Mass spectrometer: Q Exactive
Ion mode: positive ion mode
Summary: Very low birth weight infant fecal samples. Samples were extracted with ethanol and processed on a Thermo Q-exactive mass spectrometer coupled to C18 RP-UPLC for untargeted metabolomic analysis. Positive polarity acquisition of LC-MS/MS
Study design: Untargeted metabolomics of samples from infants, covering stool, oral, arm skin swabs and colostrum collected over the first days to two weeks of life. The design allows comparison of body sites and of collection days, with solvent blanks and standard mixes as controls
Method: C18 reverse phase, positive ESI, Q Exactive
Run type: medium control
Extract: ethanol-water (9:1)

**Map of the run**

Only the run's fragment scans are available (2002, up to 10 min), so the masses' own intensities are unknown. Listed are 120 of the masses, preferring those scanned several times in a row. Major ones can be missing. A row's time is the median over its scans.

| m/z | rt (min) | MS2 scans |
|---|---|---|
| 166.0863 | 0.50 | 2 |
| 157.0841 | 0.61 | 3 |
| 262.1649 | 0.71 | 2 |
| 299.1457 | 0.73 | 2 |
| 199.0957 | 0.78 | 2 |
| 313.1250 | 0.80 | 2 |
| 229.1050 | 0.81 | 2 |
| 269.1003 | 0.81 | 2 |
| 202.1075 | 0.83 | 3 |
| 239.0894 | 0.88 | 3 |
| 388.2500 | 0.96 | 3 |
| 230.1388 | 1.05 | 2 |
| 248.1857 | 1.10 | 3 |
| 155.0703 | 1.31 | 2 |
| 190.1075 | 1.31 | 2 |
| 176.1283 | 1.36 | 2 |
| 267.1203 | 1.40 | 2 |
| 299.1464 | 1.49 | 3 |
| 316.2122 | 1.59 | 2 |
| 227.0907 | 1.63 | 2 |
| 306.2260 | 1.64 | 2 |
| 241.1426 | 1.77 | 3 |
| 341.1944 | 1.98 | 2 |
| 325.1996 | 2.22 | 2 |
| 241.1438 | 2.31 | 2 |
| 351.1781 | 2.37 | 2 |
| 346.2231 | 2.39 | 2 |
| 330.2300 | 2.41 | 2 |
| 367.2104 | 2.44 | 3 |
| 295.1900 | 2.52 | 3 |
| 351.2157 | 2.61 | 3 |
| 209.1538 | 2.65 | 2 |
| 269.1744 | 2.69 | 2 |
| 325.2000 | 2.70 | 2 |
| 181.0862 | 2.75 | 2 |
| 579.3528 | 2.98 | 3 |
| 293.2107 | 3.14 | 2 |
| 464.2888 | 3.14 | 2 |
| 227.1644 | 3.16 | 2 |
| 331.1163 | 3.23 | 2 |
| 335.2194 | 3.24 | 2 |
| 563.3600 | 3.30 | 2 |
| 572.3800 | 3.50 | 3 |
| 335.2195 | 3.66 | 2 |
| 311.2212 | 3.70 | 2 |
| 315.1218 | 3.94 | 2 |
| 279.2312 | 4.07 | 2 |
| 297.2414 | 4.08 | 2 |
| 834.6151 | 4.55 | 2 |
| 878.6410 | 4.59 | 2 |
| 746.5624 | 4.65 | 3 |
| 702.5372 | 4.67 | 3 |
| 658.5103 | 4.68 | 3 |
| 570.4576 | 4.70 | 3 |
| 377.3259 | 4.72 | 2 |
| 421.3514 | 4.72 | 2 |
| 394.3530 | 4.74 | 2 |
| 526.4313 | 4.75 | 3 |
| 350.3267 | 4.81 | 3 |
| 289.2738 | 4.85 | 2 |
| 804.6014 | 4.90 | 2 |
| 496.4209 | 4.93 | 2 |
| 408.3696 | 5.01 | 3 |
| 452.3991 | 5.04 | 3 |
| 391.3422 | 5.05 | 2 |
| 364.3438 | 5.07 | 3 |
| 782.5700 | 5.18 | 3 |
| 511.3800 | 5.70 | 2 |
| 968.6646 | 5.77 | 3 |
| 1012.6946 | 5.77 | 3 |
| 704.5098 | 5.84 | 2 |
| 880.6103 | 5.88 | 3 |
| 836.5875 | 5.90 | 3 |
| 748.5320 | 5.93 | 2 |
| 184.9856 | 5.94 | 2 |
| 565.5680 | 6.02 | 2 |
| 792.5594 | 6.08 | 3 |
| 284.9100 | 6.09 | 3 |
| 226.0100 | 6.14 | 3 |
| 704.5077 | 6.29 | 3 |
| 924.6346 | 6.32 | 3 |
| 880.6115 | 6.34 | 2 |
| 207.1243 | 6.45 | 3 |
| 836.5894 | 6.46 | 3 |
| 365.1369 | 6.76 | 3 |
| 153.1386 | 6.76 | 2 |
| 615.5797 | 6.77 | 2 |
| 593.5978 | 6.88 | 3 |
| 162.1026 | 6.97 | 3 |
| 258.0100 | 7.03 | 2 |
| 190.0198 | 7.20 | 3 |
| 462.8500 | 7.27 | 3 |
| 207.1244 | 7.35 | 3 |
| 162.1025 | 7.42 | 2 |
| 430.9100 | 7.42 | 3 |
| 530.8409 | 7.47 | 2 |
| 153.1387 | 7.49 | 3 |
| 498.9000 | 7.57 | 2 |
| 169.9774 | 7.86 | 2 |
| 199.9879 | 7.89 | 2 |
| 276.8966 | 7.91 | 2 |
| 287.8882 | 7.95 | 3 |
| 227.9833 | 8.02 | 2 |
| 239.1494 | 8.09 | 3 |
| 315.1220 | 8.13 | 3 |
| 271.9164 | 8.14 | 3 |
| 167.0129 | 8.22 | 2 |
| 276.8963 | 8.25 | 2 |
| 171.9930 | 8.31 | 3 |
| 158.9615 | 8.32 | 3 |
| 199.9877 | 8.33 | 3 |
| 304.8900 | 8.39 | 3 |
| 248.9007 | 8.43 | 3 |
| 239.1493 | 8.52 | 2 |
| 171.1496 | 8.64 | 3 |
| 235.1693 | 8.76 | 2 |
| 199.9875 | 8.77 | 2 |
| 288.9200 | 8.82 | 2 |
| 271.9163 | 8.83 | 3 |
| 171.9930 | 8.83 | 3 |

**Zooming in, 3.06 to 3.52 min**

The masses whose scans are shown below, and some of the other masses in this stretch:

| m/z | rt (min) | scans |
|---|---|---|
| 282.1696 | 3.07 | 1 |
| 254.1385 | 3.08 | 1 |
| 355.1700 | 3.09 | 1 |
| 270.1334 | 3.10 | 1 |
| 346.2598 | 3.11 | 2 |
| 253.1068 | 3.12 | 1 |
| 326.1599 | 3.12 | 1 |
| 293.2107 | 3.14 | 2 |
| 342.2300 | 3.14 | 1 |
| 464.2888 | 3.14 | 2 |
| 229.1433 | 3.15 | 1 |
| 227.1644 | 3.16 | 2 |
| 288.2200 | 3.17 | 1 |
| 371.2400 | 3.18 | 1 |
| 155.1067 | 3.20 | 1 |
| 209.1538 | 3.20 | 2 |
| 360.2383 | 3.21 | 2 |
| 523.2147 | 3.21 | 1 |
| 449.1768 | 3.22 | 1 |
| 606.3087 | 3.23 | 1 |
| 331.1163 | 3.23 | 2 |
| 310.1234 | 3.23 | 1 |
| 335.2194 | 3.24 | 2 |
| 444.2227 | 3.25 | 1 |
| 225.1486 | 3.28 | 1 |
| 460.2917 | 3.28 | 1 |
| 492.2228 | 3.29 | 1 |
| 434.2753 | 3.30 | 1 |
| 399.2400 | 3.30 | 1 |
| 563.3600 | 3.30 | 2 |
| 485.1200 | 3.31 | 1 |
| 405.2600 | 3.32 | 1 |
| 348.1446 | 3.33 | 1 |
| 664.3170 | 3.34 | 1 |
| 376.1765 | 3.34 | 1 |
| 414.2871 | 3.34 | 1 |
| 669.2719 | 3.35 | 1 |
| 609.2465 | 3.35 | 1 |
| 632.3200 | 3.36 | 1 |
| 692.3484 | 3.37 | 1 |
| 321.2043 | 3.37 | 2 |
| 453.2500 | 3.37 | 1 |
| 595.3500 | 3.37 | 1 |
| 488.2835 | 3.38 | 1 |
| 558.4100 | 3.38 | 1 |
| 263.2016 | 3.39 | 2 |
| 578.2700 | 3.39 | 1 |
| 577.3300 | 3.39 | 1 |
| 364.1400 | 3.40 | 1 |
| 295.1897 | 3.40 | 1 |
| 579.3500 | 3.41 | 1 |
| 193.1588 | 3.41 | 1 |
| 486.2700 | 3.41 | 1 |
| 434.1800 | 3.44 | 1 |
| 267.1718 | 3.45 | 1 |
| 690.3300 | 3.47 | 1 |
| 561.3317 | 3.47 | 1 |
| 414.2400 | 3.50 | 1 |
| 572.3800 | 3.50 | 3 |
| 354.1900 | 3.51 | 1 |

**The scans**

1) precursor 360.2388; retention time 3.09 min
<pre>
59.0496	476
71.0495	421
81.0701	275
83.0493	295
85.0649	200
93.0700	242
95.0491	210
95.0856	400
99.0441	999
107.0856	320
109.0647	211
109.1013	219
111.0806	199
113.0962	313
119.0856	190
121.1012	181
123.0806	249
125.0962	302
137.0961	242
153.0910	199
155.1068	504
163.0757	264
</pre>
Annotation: Ion C18H34NO6+, likely [M+NH4]+ of C18H30O6; structure open.
Peak assignments: 59.0496 = C3H7O+ | 71.0495 = C4H7O+ | 81.0701 = C6H9+ | 83.0493 = C5H7O+ | 85.0649 = C5H9O+ | 93.0700 = C7H9+ | 95.0491 = C6H7O+ | 95.0856 = C7H11+ | 99.0441 = C5H7O2+ | 107.0856 = C8H11+ | 109.0647 = C7H9O+ | 109.1013 = C8H13+ | 111.0806 = C7H11O+ | 113.0962 = C7H13O+ | 119.0856 = C9H11+ | 121.1012 = C9H13+ | 123.0806 = C8H11O+ | 125.0962 = C8H13O+ | 137.0961 = C9H13O+ | 153.0910 = C9H13O2+ | 155.1068 = C9H15O2+ | 163.0757 = C10H11O2+

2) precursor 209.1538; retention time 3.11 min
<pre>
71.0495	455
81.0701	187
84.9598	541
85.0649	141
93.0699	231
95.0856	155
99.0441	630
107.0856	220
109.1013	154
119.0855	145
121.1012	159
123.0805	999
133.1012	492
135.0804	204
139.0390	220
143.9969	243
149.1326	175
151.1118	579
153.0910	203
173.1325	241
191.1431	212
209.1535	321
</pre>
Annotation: Ion C13H21O2+, likely [M+H]+ of C13H20O2; structure open.
Structure candidates for C13H20O2 [M+H]+, most likely first: CC(=O)C=CC12OC1(C)CCCC2(C)C, p=0.11 | 3,5,5-trimethyl-4-(3-oxobutyl)cyclohex-2-en-1-one, CC(=O)CCC1C(C)=CC(=O)CC1(C)C, p=0.09 | not listed, p=0.80
Peak assignments: 71.0495 = C4H7O+ | 81.0701 = C6H9+ | 85.0649 = C5H9O+ | 93.0699 = C7H9+ | 95.0856 = C7H11+ | 99.0441 = C5H7O2+ | 107.0856 = C8H11+ | 109.1013 = C8H13+ | 119.0855 = C9H11+ | 121.1012 = C9H13+ | 123.0805 = C8H11O+ | 133.1012 = C10H13+ | 135.0804 = C9H11O+ | 149.1326 = C11H17+ | 151.1118 = C10H15O+ | 153.0910 = C9H13O2+ | 173.1325 = C13H17+ | 191.1431 = C13H19O+ | 209.1535 = C13H21O2+ (precursor)

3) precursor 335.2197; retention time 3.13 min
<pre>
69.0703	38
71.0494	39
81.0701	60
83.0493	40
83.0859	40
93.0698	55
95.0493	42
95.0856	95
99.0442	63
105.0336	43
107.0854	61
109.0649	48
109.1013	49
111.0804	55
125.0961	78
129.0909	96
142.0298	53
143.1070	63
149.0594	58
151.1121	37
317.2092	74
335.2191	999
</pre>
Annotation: Best ion formula, uncertain: C18H32NaO4+.
Peak assignments: 69.0703 = C5H9+ | 71.0494 = C4H7O+ | 81.0701 = C6H9+ | 83.0493 = C5H7O+ | 83.0859 = C6H11+ | 93.0698 = C7H9+ | 95.0493 = C6H7O+ | 95.0856 = C7H11+ | 99.0442 = C5H7O2+ | 105.0336 = C7H5O+ | 107.0854 = C8H11+ | 109.0649 = C7H9O+ | 109.1013 = C8H13+ | 111.0804 = C7H11O+ | 125.0961 = C8H13O+ | 129.0909 = C7H13O2+ | 143.1070 = C8H15O2+ | 149.0594 = C9H9O2+ | 151.1121 = C10H15O+ | 317.2092 = C18H30NaO3+ | 335.2191 = C18H32NaO4+ (precursor)

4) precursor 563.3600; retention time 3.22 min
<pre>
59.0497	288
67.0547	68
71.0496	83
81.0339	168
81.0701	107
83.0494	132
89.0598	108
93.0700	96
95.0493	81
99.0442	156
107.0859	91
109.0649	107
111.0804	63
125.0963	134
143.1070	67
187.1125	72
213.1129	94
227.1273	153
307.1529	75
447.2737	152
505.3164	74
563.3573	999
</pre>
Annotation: Low-mass fragments fit 107.0859 C8H11+, 93.0700 C7H9+, 89.0598 C4H9O2+, 81.0701 C6H9+, 71.0496 C4H7O+, 67.0547 C5H7+, 59.0497 C3H7O+. Tentative formulas, best first: C32H51O8+ 0.24. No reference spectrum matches.

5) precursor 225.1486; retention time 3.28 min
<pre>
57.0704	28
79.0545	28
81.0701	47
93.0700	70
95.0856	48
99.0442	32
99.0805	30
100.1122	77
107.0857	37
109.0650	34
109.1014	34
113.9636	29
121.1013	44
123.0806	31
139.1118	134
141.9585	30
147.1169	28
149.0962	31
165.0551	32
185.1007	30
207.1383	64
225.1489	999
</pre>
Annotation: Ion C13H21O3+, likely [M+H]+ of C13H20O3; structure open.
Peak assignments: 57.0704 = C4H9+ | 79.0545 = C6H7+ | 81.0701 = C6H9+ | 93.0700 = C7H9+ | 95.0856 = C7H11+ | 99.0442 = C5H7O2+ | 99.0805 = C6H11O+ | 107.0857 = C8H11+ | 109.0650 = C7H9O+ | 109.1014 = C8H13+ | 121.1013 = C9H13+ | 123.0806 = C8H11O+ | 139.1118 = C9H15O+ | 147.1169 = C11H15+ | 149.0962 = C10H13O+ | 207.1383 = C13H19O2+ | 225.1489 = C13H21O3+ (precursor)

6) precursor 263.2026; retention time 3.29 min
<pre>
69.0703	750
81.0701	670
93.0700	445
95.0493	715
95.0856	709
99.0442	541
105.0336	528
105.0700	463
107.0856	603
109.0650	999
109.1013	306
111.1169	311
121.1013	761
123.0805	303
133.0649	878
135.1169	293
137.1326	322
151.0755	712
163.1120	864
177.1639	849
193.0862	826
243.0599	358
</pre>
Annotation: The ion is C17H27O2+.
Peak assignments: 69.0703 = C5H9+ | 81.0701 = C6H9+ | 93.0700 = C7H9+ | 95.0493 = C6H7O+ | 95.0856 = C7H11+ | 99.0442 = C5H7O2+ | 105.0336 = C7H5O+ | 105.0700 = C8H9+ | 107.0856 = C8H11+ | 109.0650 = C7H9O+ | 109.1013 = C8H13+ | 111.1169 = C8H15+ | 121.1013 = C9H13+ | 123.0805 = C8H11O+ | 133.0649 = C9H9O+ | 135.1169 = C10H15+ | 137.1326 = C10H17+ | 151.0755 = C9H11O2+ | 163.1120 = C11H15O+ | 177.1639 = C13H21+

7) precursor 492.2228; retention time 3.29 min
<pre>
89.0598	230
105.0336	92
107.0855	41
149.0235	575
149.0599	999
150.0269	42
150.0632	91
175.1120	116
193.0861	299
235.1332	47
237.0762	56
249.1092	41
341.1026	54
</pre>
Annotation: Ion C25H34NO9+, likely [M+NH4]+ of C25H30O9; structure open.
Peak assignments: 89.0598 = C4H9O2+ | 105.0336 = C7H5O+ | 107.0855 = C8H11+ | 149.0235 = C8H5O3+ | 149.0599 = C9H9O2+ | 175.1120 = C12H15O+ | 193.0861 = C11H13O3+ | 235.1332 = C14H19O3+ | 237.0762 = C12H13O5+

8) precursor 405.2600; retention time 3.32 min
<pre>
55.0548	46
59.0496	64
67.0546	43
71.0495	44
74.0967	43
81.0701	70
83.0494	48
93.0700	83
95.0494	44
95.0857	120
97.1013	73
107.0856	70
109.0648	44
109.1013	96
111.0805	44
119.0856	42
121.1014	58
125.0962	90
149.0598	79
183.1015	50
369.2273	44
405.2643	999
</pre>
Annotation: Tentative formulas, best first: C19H37N2O7+ 0.53. If right, neutral C19H36N2O7, [M+H]+. Assuming C19H37N2O7+: fragments: 183.1015 C10H15O3+, 149.0598 C9H9O2+, 125.0962 C8H13O+, 121.1014 C9H13+, 119.0856 C9H11+, 111.0805 C7H11O+, 109.1013 C8H13+, 109.0648 C7H9O+, 107.0856 C8H11+, 97.1013 C7H13+, 95.0857 C7H11+, 95.0494 C6H7O+, 93.0700 C7H9+, 83.0494 C5H7O+, 81.0701 C6H9+, 74.0967 C4H12N+, 71.0495 C4H7O+, 67.0546 C5H7+, 59.0496 C3H7O+, 55.0548 C4H7+. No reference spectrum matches.

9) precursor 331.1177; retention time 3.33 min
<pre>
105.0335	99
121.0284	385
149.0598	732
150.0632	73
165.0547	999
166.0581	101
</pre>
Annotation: Ion C18H19O6+, likely [M+H]+ of C18H18O6; structure open.
Structure candidates for C18H18O6 [M+H]+, most likely first: O=C(OCCOCCOC(=O)c1ccc(O)cc1)c1ccccc1 (in silico), p=0.15 | O=C(OCCOCCOC(=O)c1ccccc1O)c1ccccc1 (in silico), p=0.03 | not listed, p=0.82
Peak assignments: 105.0335 = C7H5O+ | 121.0284 = C7H5O2+ | 149.0598 = C9H9O2+ | 165.0547 = C9H9O3+

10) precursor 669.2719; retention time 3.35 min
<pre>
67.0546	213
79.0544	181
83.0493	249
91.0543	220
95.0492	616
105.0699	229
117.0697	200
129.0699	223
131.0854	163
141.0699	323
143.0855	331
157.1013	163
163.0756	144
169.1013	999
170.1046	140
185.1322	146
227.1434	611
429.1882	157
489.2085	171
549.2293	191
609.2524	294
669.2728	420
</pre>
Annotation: Ion C30H46NaO15+, likely [M+Na]+ of C30H46O15; structure open. This ion alone may not settle the call.
Peak assignments: 67.0546 = C5H7+ | 79.0544 = C6H7+ | 83.0493 = C5H7O+ | 91.0543 = C7H7+ | 95.0492 = C6H7O+ | 105.0699 = C8H9+ | 117.0697 = C9H9+ | 129.0699 = C10H9+ | 131.0854 = C10H11+ | 141.0699 = C11H9+ | 143.0855 = C11H11+ | 157.1013 = C12H13+ | 163.0756 = C10H11O2+ | 169.1013 = C13H13+ | 185.1322 = C14H17+ | 227.1434 = C16H19O+ | 429.1882 = C22H30NaO7+ | 489.2085 = C24H34NaO9+ | 549.2293 = C26H38NaO11+ | 609.2524 = C28H42NaO13+ | 669.2728 = C30H46NaO15+ (precursor)

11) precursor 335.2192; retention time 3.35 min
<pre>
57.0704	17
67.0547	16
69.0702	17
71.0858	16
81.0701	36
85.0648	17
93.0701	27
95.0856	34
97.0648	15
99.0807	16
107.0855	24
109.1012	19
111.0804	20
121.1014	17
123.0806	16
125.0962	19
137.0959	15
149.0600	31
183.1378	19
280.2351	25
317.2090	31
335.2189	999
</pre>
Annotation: Losses from the precursor: H2O to 317.2090. Low-mass fragments fit 121.1014 C9H13+, 109.1012 C8H13+, 107.0855 C8H11+, 95.0856 C7H11+, 93.0701 C7H9+, 81.0701 C6H9+, 71.0858 C5H11+, 69.0702 C5H9+, 67.0547 C5H7+, 57.0704 C4H9+. Tentative formulas, best first: C18H32NaO4+ 0.25; C15H31N2O6+ 0.20. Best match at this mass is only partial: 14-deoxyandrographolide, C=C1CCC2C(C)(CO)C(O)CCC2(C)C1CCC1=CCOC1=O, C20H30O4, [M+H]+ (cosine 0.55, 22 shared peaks).

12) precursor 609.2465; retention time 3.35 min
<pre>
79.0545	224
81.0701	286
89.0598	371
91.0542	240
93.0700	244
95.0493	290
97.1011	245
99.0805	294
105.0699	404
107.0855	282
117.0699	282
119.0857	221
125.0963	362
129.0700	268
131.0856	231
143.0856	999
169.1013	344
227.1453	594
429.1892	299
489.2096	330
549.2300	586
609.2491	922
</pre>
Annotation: Ion C28H42NaO13+, likely [M+Na]+ of C28H42O13; structure open.
Peak assignments: 79.0545 = C6H7+ | 81.0701 = C6H9+ | 89.0598 = C4H9O2+ | 91.0542 = C7H7+ | 93.0700 = C7H9+ | 95.0493 = C6H7O+ | 97.1011 = C7H13+ | 99.0805 = C6H11O+ | 105.0699 = C8H9+ | 107.0855 = C8H11+ | 117.0699 = C9H9+ | 119.0857 = C9H11+ | 125.0963 = C8H13O+ | 129.0700 = C10H9+ | 131.0856 = C10H11+ | 143.0856 = C11H11+ | 169.1013 = C13H13+ | 429.1892 = C22H30NaO7+ | 549.2300 = C26H38NaO11+ | 609.2491 = C28H42NaO13+ (precursor)

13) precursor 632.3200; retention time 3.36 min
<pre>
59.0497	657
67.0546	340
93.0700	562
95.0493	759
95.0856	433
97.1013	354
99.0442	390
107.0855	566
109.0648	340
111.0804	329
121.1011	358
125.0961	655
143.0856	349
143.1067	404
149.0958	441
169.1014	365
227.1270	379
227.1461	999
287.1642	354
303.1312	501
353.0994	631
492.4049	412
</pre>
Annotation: Low-mass fragments fit 169.1014 C13H13+, 143.0856 C11H11+, 121.1011 C9H13+, 107.0855 C8H11+, 97.1013 C7H13+, 95.0856 C7H11+, 93.0700 C7H9+, 67.0546 C5H7+, 59.0497 C3H7O+. No confident formula. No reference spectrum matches.

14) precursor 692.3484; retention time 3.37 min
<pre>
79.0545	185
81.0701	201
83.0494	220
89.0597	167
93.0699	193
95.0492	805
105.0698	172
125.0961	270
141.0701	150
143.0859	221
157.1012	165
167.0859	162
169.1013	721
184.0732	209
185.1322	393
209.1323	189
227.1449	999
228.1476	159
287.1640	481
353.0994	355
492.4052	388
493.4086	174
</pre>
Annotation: Low-mass fragments fit 169.1013 C13H13+, 157.1012 C12H13+, 143.0859 C11H11+, 141.0701 C11H9+, 105.0698 C8H9+, 93.0699 C7H9+, 89.0597 C4H9O2+, 81.0701 C6H9+, 79.0545 C6H7+. No confident formula. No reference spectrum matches.

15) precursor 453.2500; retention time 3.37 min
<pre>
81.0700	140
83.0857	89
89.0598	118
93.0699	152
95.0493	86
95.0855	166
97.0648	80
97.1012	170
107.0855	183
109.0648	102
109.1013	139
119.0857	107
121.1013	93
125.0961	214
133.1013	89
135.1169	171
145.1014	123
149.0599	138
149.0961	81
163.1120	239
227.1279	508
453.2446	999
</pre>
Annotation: Possibly a dimer of the ion at 227.1279. Low-mass fragments fit 145.1014 C11H13+, 135.1169 C10H15+, 133.1013 C10H13+, 121.1013 C9H13+, 119.0857 C9H11+, 109.1013 C8H13+, 107.0855 C8H11+, 97.1012 C7H13+, 95.0855 C7H11+, 93.0699 C7H9+, 89.0598 C4H9O2+, 83.0857 C6H11+, 81.0700 C6H9+. Tentative formulas, best first: C24H37O8+ 0.30. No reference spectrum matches.

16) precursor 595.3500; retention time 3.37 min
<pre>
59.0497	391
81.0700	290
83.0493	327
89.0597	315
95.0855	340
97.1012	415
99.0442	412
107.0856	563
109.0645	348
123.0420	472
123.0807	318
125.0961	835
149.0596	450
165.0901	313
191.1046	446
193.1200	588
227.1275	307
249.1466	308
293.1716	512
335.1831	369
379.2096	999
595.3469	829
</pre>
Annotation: Low-mass fragments fit 107.0856 C8H11+, 97.1012 C7H13+, 95.0855 C7H11+, 89.0597 C4H9O2+, 81.0700 C6H9+, 59.0497 C3H7O+. No confident formula. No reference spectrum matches.

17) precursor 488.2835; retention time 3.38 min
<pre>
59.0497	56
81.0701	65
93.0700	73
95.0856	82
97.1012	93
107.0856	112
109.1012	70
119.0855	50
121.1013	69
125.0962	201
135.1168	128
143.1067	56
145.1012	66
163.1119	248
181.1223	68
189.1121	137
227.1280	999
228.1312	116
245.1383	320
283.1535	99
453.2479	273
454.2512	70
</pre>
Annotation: Best ion formula, uncertain: C24H42NO9+. This ion alone may not settle the call.
Peak assignments: 59.0497 = C3H7O+ | 81.0701 = C6H9+ | 93.0700 = C7H9+ | 95.0856 = C7H11+ | 97.1012 = C7H13+ | 107.0856 = C8H11+ | 109.1012 = C8H13+ | 119.0855 = C9H11+ | 121.1013 = C9H13+ | 125.0962 = C8H13O+ | 135.1168 = C10H15+ | 143.1067 = C8H15O2+ | 145.1012 = C11H13+ | 163.1119 = C11H15O+ | 181.1223 = C11H17O2+ | 189.1121 = C9H17O4+ | 227.1280 = C12H19O4+ | 245.1383 = C12H21O5+ | 283.1535 = C15H23O5+ | 453.2479 = C24H37O8+

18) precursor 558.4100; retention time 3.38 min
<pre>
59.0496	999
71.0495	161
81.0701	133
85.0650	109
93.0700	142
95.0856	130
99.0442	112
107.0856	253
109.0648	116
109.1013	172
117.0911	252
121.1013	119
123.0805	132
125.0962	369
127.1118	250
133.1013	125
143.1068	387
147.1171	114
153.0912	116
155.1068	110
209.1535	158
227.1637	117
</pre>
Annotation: Low-mass fragments fit 147.1171 C11H15+, 133.1013 C10H13+, 121.1013 C9H13+, 109.1013 C8H13+, 107.0856 C8H11+, 95.0856 C7H11+, 93.0700 C7H9+, 81.0701 C6H9+, 71.0495 C4H7O+, 59.0496 C3H7O+. No confident formula. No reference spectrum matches.

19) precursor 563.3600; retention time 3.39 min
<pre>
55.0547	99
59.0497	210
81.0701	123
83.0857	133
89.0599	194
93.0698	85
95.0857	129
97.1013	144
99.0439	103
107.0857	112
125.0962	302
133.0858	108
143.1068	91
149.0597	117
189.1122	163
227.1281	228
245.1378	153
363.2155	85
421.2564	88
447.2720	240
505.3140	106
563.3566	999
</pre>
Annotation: Low-mass fragments fit 107.0857 C8H11+, 97.1013 C7H13+, 95.0857 C7H11+, 93.0698 C7H9+, 89.0599 C4H9O2+, 83.0857 C6H11+, 81.0701 C6H9+, 59.0497 C3H7O+, 55.0547 C4H7+. Tentative formulas, best first: C32H51O8+ 0.25. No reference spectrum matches.

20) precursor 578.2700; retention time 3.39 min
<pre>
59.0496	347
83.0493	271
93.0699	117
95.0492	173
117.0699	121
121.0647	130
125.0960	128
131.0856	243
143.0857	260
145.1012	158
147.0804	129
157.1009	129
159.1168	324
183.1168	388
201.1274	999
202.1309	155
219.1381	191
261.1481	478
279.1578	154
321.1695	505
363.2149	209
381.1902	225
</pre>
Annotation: Low-mass fragments fit 159.1168 C12H15+, 157.1009 C12H13+, 145.1012 C11H13+, 143.0857 C11H11+, 131.0856 C10H11+, 117.0699 C9H9+, 93.0699 C7H9+, 59.0496 C3H7O+. No confident formula. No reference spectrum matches.

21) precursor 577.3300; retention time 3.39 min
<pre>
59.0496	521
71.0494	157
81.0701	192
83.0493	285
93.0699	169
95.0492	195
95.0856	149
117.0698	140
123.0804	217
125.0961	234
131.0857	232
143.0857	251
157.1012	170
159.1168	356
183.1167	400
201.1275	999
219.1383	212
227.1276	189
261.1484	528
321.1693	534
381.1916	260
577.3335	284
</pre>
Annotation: Low-mass fragments fit 159.1168 C12H15+, 157.1012 C12H13+, 143.0857 C11H11+, 131.0857 C10H11+, 117.0698 C9H9+, 95.0856 C7H11+, 93.0699 C7H9+, 81.0701 C6H9+, 59.0496 C3H7O+. Tentative formulas, best first: C32H50O7P+ 0.15. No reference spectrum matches.

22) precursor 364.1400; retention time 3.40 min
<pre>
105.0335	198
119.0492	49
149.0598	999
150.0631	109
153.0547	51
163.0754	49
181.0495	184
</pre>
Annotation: Ion C18H22NO7+, likely [M+NH4]+ of C18H18O7; structure open.
Peak assignments: 105.0335 = C7H5O+ | 119.0492 = C8H7O+ | 149.0598 = C9H9O2+ | 153.0547 = C8H9O3+ | 163.0754 = C10H11O2+ | 181.0495 = C9H9O4+

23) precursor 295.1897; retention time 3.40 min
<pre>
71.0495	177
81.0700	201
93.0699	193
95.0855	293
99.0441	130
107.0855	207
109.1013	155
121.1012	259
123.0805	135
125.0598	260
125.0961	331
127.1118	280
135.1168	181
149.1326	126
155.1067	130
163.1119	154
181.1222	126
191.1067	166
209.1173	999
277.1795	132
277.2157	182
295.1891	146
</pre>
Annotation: Ion C17H27O4+, likely [M+H]+ of C17H26O4; structure open.
Peak assignments: 71.0495 = C4H7O+ | 81.0700 = C6H9+ | 93.0699 = C7H9+ | 95.0855 = C7H11+ | 99.0441 = C5H7O2+ | 107.0855 = C8H11+ | 109.1013 = C8H13+ | 121.1012 = C9H13+ | 123.0805 = C8H11O+ | 125.0598 = C7H9O2+ | 125.0961 = C8H13O+ | 127.1118 = C8H15O+ | 135.1168 = C10H15+ | 149.1326 = C11H17+ | 155.1067 = C9H15O2+ | 163.1119 = C11H15O+ | 181.1222 = C11H17O2+ | 191.1067 = C12H15O2+ | 209.1173 = C12H17O3+ | 277.1795 = C17H25O3+ | 295.1891 = C17H27O4+ (precursor)

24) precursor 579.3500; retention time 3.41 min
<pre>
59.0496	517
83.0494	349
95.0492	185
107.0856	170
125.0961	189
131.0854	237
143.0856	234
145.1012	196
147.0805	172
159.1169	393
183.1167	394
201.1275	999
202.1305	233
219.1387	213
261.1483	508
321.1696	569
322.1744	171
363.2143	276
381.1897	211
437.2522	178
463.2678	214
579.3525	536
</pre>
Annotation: The ion is C32H51O9+. This scan alone may not settle the call.
Peak assignments: 59.0496 = C3H7O+ | 83.0494 = C5H7O+ | 95.0492 = C6H7O+ | 107.0856 = C8H11+ | 125.0961 = C8H13O+ | 131.0854 = C10H11+ | 143.0856 = C11H11+ | 145.1012 = C11H13+ | 147.0805 = C10H11O+ | 159.1169 = C12H15+ | 183.1167 = C14H15+ | 201.1275 = C14H17O+ | 219.1387 = C14H19O2+ | 261.1483 = C16H21O3+ | 321.1696 = C18H25O5+ | 381.1897 = C20H29O7+ | 437.2522 = C24H37O7+ | 463.2678 = C26H39O7+ | 579.3525 = C32H51O9+ (precursor)

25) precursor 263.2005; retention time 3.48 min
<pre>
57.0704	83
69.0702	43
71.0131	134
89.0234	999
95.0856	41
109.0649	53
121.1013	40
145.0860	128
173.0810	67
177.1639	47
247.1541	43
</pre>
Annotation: Best ion formula, uncertain: C17H27O2+. Much of the strong signal is not assigned to this ion.

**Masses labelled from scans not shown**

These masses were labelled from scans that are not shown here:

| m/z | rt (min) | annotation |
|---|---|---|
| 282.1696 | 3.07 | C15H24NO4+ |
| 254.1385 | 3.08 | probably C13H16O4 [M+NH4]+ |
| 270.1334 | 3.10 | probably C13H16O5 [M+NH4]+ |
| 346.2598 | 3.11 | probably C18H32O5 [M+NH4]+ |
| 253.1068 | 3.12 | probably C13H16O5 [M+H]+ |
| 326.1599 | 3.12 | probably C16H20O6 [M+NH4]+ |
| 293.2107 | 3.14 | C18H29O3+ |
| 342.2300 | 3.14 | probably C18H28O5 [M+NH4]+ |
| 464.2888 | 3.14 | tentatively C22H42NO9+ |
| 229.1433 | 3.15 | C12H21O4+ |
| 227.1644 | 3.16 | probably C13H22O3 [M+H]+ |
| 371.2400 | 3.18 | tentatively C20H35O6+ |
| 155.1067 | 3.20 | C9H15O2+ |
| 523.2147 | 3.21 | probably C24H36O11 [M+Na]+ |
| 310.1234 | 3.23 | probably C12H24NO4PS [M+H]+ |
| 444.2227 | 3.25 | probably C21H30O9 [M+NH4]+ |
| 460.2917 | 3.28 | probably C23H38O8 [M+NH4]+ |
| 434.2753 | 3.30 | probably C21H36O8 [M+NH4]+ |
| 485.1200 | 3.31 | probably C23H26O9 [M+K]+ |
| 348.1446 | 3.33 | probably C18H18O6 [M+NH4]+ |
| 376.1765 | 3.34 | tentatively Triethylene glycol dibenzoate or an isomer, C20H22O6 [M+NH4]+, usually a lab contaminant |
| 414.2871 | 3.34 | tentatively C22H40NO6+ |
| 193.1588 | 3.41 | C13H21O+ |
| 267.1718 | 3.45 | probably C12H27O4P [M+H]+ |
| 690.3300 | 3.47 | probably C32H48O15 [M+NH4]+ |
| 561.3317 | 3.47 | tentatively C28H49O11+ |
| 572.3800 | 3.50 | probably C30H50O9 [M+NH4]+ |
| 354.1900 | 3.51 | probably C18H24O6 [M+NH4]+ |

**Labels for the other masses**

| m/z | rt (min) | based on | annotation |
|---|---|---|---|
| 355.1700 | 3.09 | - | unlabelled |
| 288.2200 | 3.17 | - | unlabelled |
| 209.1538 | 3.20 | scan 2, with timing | probably [M+H-H2O]+ of the molecule that gives 227.1644 (C13H22O3) |
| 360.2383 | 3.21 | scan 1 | probably C18H30O6 [M+NH4]+ |
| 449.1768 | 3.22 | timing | probably [M+Na]+ of the molecule that gives 444.2227 (C21H30O9) |
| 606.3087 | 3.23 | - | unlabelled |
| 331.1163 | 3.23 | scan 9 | probably C18H18O6 [M+H]+ |
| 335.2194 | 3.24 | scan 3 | tentatively C18H32NaO4+ |
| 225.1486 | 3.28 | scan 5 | probably C13H20O3 [M+H]+ |
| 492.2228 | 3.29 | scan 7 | probably C25H30O9 [M+NH4]+ |
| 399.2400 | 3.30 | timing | probably [M+H-H2O]+ of the molecule that gives 434.2753 (C21H36O8) |
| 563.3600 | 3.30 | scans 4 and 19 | unlabelled |
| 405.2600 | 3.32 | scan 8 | unlabelled |
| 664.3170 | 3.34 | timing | probably [M+NH4]+ of the molecule that gives 669.2719 (C30H46O15) |
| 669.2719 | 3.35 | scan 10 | probably C30H46O15 [M+Na]+ |
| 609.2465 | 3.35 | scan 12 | probably C28H42O13 [M+Na]+ |
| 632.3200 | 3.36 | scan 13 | unlabelled |
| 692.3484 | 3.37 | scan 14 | unlabelled |
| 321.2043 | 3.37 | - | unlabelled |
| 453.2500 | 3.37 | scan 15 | unlabelled |
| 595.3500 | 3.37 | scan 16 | unlabelled |
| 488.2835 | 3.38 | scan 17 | tentatively C24H42NO9+ |
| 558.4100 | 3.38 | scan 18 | unlabelled |
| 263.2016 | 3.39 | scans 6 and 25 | C17H27O2+ |
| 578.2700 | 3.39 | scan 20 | unlabelled |
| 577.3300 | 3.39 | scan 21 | unlabelled |
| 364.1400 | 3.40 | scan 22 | probably C18H18O7 [M+NH4]+ |
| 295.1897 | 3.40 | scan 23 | probably C17H26O4 [M+H]+ |
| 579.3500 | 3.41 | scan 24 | probably C32H51O9+ |
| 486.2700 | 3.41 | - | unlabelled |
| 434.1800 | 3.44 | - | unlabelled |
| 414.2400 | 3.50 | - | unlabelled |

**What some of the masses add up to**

- At 3.16 min, 2 masses probably come from one molecule, C13H22O3: 227.1644 [M+H]+ and 209.1538 [M+H-H2O]+.
- At 3.25 min, 2 masses probably come from one molecule, C21H30O9: 444.2227 [M+NH4]+ and 449.1768 [M+Na]+.
- At 3.30 min, 2 masses probably come from one molecule, C21H36O8: 434.2753 [M+NH4]+ and 399.2400 [M+H-H2O]+.
- At 3.35 min, 2 masses probably come from one molecule, C30H46O15: 669.2719 [M+Na]+ and 664.3170 [M+NH4]+.